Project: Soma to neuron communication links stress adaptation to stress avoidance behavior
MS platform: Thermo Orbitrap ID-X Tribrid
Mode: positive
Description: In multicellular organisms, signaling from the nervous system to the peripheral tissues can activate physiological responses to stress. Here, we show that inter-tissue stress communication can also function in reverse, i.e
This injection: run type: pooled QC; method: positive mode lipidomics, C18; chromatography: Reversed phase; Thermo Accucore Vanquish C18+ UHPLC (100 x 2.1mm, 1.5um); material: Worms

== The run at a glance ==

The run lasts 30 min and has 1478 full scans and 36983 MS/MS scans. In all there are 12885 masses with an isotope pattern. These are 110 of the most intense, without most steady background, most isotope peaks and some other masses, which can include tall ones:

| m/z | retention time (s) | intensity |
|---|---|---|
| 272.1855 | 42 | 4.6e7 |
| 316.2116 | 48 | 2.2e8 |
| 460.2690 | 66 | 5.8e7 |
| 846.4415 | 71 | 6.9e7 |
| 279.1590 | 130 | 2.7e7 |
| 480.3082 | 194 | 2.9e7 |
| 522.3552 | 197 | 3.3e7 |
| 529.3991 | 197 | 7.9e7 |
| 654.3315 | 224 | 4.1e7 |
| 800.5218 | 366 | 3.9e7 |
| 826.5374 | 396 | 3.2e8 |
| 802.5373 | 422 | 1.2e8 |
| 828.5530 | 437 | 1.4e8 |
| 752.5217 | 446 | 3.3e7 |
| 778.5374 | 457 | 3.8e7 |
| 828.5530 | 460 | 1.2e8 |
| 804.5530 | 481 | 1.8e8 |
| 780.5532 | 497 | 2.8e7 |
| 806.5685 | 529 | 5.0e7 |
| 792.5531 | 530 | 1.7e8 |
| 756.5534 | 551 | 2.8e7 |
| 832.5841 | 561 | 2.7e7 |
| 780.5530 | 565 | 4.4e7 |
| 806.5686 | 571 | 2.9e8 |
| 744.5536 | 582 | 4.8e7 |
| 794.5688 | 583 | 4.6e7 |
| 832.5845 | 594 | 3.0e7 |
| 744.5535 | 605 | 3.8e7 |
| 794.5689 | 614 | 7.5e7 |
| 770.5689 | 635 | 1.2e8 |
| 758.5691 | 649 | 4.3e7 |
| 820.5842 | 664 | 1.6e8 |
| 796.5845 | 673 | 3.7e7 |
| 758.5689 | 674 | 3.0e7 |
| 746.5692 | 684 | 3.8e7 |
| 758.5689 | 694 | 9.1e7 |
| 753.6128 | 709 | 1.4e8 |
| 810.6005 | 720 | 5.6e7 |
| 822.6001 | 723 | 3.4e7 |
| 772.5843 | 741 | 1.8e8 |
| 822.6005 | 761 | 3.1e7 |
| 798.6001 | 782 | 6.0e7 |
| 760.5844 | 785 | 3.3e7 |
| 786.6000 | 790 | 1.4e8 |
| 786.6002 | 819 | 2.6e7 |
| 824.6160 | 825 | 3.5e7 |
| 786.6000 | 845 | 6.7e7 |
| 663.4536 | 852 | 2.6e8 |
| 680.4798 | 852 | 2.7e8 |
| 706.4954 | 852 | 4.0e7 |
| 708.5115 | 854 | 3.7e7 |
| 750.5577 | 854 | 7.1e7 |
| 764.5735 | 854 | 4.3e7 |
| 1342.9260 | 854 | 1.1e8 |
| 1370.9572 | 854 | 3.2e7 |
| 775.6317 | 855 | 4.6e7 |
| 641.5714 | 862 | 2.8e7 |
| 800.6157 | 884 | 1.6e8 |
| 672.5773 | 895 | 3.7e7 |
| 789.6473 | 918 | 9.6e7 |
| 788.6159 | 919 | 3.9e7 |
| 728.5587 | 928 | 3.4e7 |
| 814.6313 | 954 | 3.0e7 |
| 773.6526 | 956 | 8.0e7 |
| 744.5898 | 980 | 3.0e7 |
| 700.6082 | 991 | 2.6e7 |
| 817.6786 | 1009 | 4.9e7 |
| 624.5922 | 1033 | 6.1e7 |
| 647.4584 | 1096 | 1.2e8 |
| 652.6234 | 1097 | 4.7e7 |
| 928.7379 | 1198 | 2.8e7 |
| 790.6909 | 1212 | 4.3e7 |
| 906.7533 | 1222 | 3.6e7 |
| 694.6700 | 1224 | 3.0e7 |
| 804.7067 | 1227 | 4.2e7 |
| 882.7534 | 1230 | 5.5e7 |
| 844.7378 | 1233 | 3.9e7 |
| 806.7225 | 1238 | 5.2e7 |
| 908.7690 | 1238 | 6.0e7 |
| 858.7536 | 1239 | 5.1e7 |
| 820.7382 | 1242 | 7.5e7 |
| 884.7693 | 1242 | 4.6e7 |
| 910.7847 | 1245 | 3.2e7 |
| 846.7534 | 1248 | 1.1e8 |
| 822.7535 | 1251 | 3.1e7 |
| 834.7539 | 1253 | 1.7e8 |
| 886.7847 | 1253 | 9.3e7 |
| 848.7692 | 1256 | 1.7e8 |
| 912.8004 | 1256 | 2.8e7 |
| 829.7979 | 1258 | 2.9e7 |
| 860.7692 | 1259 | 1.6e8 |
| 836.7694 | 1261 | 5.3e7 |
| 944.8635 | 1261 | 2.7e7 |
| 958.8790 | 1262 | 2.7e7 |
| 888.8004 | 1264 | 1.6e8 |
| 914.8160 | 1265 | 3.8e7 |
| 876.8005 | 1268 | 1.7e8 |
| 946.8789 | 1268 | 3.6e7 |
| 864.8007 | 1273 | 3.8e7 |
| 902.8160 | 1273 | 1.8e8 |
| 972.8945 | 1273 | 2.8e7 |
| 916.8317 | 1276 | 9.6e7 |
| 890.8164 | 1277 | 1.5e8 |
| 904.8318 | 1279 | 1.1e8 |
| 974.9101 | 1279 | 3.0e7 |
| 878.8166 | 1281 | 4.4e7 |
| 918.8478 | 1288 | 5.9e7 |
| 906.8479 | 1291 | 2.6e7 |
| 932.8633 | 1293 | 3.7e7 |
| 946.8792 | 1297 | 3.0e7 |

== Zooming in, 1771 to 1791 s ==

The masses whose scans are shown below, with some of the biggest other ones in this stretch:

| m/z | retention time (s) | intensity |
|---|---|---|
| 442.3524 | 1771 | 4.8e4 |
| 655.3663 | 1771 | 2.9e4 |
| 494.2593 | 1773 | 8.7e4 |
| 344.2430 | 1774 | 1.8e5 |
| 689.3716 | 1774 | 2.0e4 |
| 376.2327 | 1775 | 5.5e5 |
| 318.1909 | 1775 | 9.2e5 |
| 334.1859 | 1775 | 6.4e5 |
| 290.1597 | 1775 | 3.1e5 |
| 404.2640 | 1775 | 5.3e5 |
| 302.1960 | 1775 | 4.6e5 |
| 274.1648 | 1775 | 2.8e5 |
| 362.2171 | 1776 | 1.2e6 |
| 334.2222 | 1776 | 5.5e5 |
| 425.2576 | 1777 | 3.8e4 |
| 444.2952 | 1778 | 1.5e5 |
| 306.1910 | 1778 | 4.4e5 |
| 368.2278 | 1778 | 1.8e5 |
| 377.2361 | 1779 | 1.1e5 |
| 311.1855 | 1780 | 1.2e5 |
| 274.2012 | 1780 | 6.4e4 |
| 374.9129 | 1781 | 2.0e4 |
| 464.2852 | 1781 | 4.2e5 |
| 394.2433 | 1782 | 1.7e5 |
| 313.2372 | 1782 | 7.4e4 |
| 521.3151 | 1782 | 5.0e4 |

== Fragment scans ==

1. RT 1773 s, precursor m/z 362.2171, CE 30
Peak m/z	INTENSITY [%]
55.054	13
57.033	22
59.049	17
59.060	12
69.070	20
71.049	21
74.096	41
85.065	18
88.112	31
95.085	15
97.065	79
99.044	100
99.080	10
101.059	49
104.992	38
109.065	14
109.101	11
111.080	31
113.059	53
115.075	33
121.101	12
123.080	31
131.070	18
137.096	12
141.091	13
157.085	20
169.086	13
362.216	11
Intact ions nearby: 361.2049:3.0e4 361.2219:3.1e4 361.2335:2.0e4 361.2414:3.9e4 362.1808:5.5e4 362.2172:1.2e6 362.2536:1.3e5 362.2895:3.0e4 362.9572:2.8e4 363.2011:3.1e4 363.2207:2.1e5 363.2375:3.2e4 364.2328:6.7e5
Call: Ion formula probably C17H32NO7+.
Peak formulas, by exact mass: 55.054 C4H7+; 57.033 C3H5O+; 59.049 C3H7O+; 69.070 C5H9+; 71.049 C4H7O+; 85.065 C5H9O+; 95.085 C7H11+; 97.065 C6H9O+; 99.044 C5H7O2+; 99.080 C6H11O+; 101.059 C5H9O2+; 109.065 C7H9O+; 109.101 C8H13+; 111.080 C7H11O+; 113.059 C6H9O2+; 115.075 C6H11O2+; 121.101 C9H13+; 123.080 C8H11O+; 131.070 C6H11O3+; 137.096 C9H13O+; 141.091 C8H13O2+; 157.085 C8H13O3+; 169.086 C9H13O3+; 362.216 precursor

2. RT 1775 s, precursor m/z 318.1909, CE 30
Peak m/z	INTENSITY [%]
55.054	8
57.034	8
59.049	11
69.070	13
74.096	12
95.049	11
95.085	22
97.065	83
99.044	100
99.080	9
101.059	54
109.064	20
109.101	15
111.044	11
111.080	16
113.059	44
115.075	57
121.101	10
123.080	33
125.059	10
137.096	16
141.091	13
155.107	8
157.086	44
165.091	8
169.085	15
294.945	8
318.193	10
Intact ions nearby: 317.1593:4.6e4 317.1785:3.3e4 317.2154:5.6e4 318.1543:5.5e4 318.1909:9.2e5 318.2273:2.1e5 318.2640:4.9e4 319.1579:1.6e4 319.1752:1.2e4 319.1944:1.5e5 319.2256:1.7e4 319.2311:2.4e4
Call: C15H28NO6+; most likely C15H24O6 as [M+NH4]+. No structure assigned.
Peak formulas, by exact mass: 55.054 C4H7+; 57.034 C3H5O+; 59.049 C3H7O+; 69.070 C5H9+; 95.049 C6H7O+; 95.085 C7H11+; 97.065 C6H9O+; 99.044 C5H7O2+; 99.080 C6H11O+; 101.059 C5H9O2+; 109.064 C7H9O+; 109.101 C8H13+; 111.044 C6H7O2+; 111.080 C7H11O+; 113.059 C6H9O2+; 115.075 C6H11O2+; 121.101 C9H13+; 123.080 C8H11O+; 125.059 C7H9O2+; 137.096 C9H13O+; 141.091 C8H13O2+; 155.107 C9H15O2+; 157.086 C8H13O3+; 165.091 C10H13O2+; 169.085 C9H13O3+; 318.193 precursor

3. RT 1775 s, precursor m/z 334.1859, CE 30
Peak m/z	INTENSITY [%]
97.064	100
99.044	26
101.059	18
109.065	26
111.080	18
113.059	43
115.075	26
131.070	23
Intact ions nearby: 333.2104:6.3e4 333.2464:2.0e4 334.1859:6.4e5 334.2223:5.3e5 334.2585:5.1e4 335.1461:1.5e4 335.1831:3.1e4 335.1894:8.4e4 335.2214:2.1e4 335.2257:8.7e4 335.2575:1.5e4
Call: The ion is C15H28NO7+.
Peak formulas, by exact mass: 97.064 C6H9O+; 99.044 C5H7O2+; 101.059 C5H9O2+; 109.065 C7H9O+; 111.080 C7H11O+; 113.059 C6H9O2+; 115.075 C6H11O2+; 131.070 C6H11O3+

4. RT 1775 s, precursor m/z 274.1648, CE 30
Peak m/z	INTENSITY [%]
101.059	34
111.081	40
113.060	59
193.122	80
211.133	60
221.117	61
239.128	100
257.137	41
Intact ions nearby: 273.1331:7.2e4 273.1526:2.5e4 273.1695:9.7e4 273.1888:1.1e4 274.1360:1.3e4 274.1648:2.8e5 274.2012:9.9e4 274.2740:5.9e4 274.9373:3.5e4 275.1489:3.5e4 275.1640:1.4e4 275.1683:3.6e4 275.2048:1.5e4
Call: C13H24NO5+; most likely C13H20O5 as [M+NH4]+. No structure assigned.
Peak formulas, by exact mass: 101.059 C5H9O2+; 111.081 C7H11O+; 113.060 C6H9O2+; 193.122 C12H17O2+; 211.133 C12H19O3+; 221.117 C13H17O3+; 239.128 C13H19O4+; 257.137 C13H21O5+
Chance of each structure for C13H20O5 [M+NH4]+: CC1CC(C)(C2OC(=O)C(C)C(O)C2C)OC1=O (0.20); CC(=O)C1(C)CC2(O)CC(C)(C(C)=O)OC2(C)O1 (0.08); not listed (0.72)

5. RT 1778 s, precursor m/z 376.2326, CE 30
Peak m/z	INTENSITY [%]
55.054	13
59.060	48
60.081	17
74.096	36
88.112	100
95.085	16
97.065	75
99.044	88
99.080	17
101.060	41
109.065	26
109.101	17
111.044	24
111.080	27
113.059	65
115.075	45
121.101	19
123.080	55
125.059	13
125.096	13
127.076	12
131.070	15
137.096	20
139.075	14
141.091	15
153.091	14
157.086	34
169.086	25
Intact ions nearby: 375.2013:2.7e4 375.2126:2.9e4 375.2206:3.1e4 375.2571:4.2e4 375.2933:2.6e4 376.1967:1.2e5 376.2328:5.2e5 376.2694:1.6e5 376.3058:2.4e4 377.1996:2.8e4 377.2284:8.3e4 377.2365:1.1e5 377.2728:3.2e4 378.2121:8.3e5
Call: Ion formula probably C18H34NO7+.
Peak formulas, by exact mass: 55.054 C4H7+; 95.085 C7H11+; 97.065 C6H9O+; 99.044 C5H7O2+; 99.080 C6H11O+; 101.060 C5H9O2+; 109.065 C7H9O+; 109.101 C8H13+; 111.044 C6H7O2+; 111.080 C7H11O+; 113.059 C6H9O2+; 115.075 C6H11O2+; 121.101 C9H13+; 123.080 C8H11O+; 125.059 C7H9O2+; 125.096 C8H13O+; 127.076 C7H11O2+; 131.070 C6H11O3+; 137.096 C9H13O+; 139.075 C8H11O2+; 141.091 C8H13O2+; 153.091 C9H13O2+; 157.086 C8H13O3+; 169.086 C9H13O3+

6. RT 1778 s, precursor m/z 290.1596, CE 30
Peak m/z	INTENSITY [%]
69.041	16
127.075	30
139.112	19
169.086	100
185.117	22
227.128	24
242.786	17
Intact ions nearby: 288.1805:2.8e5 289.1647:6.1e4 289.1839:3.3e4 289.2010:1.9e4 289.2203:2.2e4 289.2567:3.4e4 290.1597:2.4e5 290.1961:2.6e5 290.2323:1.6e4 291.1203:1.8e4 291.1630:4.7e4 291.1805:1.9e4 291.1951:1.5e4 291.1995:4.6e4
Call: C13H24NO6+; most likely C13H20O6 as [M+NH4]+. No structure assigned.
Peak formulas, by exact mass: 127.075 C7H11O2+; 139.112 C9H15O+; 169.086 C9H13O3+; 185.117 C10H17O3+; 227.128 C12H19O4+

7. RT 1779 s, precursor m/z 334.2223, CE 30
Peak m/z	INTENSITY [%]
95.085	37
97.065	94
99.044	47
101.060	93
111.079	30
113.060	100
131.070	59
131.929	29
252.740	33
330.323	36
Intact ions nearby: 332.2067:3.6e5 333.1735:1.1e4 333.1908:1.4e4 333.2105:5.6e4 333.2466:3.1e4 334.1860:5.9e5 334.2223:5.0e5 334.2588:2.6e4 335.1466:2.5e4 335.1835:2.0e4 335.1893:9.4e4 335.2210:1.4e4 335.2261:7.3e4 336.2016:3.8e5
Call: The ion is C16H32NO6+.
Peak formulas, by exact mass: 95.085 C7H11+; 97.065 C6H9O+; 99.044 C5H7O2+; 101.060 C5H9O2+; 113.060 C6H9O2+; 131.070 C6H11O3+

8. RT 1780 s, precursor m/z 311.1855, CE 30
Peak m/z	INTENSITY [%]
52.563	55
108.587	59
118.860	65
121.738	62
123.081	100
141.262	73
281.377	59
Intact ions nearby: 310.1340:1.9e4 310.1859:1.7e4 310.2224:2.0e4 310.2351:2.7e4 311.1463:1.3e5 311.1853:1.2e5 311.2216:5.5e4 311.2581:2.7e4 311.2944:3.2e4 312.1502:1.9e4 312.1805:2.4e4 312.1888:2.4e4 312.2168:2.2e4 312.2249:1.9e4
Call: Ion formula probably C17H27O5+. Another ion of the same compound would help confirm this. Some main peaks are unassigned, so the spectrum may be mixed. The spectrum may be mixed.

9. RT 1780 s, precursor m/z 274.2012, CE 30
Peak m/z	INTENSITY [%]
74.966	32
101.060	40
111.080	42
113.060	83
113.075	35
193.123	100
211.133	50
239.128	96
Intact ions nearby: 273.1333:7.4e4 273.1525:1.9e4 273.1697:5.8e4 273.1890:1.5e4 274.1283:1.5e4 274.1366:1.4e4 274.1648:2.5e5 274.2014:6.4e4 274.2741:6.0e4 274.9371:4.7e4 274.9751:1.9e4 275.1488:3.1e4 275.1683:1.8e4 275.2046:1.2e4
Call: Ion formula probably C14H28NO4+. The spectrum may be mixed.

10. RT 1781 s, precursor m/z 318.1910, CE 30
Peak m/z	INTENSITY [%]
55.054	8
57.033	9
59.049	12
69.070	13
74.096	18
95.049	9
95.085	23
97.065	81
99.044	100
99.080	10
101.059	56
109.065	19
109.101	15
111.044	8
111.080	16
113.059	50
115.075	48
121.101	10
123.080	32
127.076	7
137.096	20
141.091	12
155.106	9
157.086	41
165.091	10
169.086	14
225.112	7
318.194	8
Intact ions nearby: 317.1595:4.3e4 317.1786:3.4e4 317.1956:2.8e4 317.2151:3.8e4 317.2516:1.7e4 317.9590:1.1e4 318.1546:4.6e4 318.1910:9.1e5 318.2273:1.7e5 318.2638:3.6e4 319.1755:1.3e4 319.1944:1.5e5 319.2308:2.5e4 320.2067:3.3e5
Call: The ion is C15H28NO6+.
Peak formulas, by exact mass: 55.054 C4H7+; 57.033 C3H5O+; 59.049 C3H7O+; 69.070 C5H9+; 95.049 C6H7O+; 95.085 C7H11+; 97.065 C6H9O+; 99.044 C5H7O2+; 99.080 C6H11O+; 101.059 C5H9O2+; 109.065 C7H9O+; 109.101 C8H13+; 111.044 C6H7O2+; 111.080 C7H11O+; 113.059 C6H9O2+; 115.075 C6H11O2+; 121.101 C9H13+; 123.080 C8H11O+; 127.076 C7H11O2+; 137.096 C9H13O+; 141.091 C8H13O2+; 155.106 C9H15O2+; 157.086 C8H13O3+; 165.091 C10H13O2+; 169.086 C9H13O3+; 225.112 C12H17O4+; 318.194 precursor

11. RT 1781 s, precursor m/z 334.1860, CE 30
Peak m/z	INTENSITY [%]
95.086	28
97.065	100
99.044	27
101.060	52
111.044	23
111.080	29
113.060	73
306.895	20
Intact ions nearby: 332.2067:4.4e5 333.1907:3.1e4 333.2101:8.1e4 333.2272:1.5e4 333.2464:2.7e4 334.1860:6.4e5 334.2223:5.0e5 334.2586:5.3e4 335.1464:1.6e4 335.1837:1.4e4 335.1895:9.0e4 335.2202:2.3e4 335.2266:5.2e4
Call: The ion is C15H28NO7+.
Peak formulas, by exact mass: 95.086 C7H11+; 97.065 C6H9O+; 99.044 C5H7O2+; 101.060 C5H9O2+; 111.044 C6H7O2+; 111.080 C7H11O+; 113.060 C6H9O2+

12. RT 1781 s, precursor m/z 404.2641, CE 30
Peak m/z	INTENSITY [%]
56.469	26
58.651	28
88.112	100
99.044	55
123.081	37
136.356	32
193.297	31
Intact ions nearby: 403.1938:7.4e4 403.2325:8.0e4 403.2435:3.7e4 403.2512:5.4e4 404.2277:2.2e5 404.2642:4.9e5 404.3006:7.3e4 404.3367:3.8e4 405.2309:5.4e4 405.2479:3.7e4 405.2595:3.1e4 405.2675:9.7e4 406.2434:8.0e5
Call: Ion formula probably C20H38NO7+.
Peak formulas, by exact mass: 88.112 C5H14N+; 99.044 C5H7O2+; 123.081 C8H11O+

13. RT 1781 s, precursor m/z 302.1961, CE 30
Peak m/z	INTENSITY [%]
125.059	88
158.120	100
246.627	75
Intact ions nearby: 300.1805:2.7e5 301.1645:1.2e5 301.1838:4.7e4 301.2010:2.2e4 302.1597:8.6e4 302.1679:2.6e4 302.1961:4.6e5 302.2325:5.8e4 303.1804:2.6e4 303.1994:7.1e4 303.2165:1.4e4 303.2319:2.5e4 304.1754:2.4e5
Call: Ion formula probably C15H28NO5+. A better scan would help confirm this. Some main peaks are unassigned, so the spectrum may be mixed.

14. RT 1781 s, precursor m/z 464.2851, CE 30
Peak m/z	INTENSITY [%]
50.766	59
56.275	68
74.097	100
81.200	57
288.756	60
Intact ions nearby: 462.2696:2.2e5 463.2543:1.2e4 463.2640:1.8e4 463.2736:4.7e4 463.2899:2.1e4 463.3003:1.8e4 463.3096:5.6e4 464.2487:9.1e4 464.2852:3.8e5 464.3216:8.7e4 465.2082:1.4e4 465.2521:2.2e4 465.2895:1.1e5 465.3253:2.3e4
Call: Ion formula probably C22H42NO9+. Another ion of the same compound would help confirm this. Some main peaks are unassigned, so the spectrum may be mixed.

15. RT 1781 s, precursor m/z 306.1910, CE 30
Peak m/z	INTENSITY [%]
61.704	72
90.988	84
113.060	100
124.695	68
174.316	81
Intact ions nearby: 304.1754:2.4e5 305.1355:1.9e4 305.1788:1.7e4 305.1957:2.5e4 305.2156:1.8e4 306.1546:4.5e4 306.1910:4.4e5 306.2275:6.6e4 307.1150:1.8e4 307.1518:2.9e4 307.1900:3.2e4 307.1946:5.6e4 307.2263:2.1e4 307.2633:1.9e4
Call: Ion formula probably C14H28NO6+. A better scan would help confirm this. Some main peaks are unassigned, so the spectrum may be mixed.

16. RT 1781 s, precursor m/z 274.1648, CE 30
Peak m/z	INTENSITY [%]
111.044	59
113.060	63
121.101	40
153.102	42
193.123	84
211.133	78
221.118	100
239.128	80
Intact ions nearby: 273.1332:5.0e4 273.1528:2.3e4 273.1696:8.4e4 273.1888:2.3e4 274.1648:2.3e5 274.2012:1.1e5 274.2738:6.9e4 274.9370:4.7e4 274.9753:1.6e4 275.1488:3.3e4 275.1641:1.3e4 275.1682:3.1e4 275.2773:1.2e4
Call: C13H24NO5+; most likely C13H20O5 as [M+NH4]+. No structure assigned. The spectrum may be mixed.
Peak formulas, by exact mass: 111.044 C6H7O2+; 113.060 C6H9O2+; 121.101 C9H13+; 211.133 C12H19O3+; 239.128 C13H19O4+

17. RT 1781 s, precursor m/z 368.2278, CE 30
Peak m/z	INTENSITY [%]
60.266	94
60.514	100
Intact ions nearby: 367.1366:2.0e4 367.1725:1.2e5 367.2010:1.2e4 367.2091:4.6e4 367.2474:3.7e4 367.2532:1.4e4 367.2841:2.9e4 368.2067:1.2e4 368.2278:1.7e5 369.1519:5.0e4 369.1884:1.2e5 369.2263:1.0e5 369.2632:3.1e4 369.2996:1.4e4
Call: Ion formula probably C16H34NO8+. Another ion of the same compound would help confirm this. Some main peaks are unassigned, so the spectrum may be mixed.

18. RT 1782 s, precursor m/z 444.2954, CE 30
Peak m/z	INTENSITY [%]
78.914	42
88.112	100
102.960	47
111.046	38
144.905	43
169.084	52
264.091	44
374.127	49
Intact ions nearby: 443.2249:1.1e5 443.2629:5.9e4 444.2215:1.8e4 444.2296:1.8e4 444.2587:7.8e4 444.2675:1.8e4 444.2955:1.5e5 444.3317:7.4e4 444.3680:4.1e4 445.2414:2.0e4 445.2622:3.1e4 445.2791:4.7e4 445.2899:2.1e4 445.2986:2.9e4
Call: Ion formula probably C23H42NO7+. A better scan would help confirm this. Some main peaks are unassigned, so the spectrum may be mixed. The spectrum may be mixed.

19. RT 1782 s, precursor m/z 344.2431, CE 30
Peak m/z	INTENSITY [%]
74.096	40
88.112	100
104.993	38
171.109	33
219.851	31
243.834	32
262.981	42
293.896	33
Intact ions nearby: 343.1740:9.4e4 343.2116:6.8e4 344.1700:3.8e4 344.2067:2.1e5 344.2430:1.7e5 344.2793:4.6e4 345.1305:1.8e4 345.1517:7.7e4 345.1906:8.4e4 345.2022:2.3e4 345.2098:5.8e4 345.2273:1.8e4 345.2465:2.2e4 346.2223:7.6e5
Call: The ion is C18H34NO5+. A better scan would help confirm this. Some main peaks are unassigned, so the spectrum may be mixed. The spectrum may be mixed.

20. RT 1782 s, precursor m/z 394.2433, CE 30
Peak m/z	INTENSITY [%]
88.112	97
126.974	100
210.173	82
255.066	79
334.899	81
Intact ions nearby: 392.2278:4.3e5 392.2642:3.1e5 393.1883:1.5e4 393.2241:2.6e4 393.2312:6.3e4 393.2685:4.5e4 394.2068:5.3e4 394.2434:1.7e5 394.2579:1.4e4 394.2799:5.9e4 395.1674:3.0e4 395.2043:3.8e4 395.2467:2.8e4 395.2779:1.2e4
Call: Ion formula probably C18H36NO8+. A better scan would help confirm this. Some main peaks are unassigned, so the spectrum may be mixed.

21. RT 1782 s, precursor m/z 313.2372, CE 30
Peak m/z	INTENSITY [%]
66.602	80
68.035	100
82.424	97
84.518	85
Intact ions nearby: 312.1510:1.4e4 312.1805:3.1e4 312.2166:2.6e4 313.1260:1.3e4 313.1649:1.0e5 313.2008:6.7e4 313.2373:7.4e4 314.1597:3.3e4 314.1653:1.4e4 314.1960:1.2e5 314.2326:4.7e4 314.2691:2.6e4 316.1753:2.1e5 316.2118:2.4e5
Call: The ion is C18H33O4+. A better scan would help confirm this. Some main peaks are unassigned, so the spectrum may be mixed. The spectrum may be mixed.

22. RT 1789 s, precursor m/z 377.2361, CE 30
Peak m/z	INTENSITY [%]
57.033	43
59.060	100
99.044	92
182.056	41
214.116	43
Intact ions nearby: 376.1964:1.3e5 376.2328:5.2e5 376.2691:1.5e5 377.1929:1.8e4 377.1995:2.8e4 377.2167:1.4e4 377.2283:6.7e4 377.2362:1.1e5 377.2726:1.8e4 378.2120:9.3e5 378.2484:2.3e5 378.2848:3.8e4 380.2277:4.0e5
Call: Ion formula probably C18H34NO7+. What was isolated is the M+1 isotope of that ion. The spectrum may be mixed.

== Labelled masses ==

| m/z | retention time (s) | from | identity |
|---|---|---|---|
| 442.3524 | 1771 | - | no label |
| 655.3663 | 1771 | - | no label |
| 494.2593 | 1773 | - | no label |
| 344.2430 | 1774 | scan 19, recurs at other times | probably C18H34NO5+ (the spectrum may be mixed) (perhaps background, or a peak's tail) |
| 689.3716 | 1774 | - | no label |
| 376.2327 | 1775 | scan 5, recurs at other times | tentatively C18H34NO7+ (perhaps background, or a peak's tail) |
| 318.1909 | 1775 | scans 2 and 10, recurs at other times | probably C15H24O6 [M+NH4]+ (perhaps background, or a peak's tail) |
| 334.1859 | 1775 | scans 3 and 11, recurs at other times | C15H28NO7+ (perhaps background, or a peak's tail) |
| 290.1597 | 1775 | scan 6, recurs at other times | probably C13H20O6 [M+NH4]+ (perhaps background, or a peak's tail) |
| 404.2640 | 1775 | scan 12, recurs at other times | tentatively C20H38NO7+ (perhaps background, or a peak's tail) |
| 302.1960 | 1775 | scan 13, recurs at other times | tentatively C15H28NO5+ (the spectrum may be mixed) (perhaps background, or a peak's tail) |
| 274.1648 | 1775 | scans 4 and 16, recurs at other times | probably C13H20O5 [M+NH4]+ (perhaps background, or a peak's tail) |
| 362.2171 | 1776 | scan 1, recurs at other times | tentatively C17H32NO7+ (perhaps background, or a peak's tail) |
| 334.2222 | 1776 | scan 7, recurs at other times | C16H32NO6+ (perhaps background, or a peak's tail) |
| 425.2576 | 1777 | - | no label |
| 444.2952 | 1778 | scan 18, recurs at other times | tentatively C23H42NO7+ (the spectrum may be mixed) (perhaps background, or a peak's tail) |
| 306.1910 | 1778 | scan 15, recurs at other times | tentatively C14H28NO6+ (the spectrum may be mixed) (perhaps background, or a peak's tail) |
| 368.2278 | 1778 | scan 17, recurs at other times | tentatively C16H34NO8+ (the spectrum may be mixed) (perhaps background, or a peak's tail) |
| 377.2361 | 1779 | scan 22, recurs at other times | perhaps an isotope peak of C18H34NO7+ (perhaps background, or a peak's tail) |
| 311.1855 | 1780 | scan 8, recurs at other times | tentatively C17H27O5+ (the spectrum may be mixed) (perhaps background, or a peak's tail) |
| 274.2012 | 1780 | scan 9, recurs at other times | tentatively C14H28NO4+ (the spectrum may be mixed) (perhaps background, or a peak's tail) |
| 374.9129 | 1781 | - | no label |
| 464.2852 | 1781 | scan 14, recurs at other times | tentatively C22H42NO9+ (the spectrum may be mixed) (perhaps background, or a peak's tail) |
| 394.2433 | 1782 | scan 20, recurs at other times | tentatively C18H36NO8+ (the spectrum may be mixed) (perhaps background, or a peak's tail) |
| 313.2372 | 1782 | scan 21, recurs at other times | probably C18H33O4+ (the spectrum may be mixed) (perhaps background, or a peak's tail) |
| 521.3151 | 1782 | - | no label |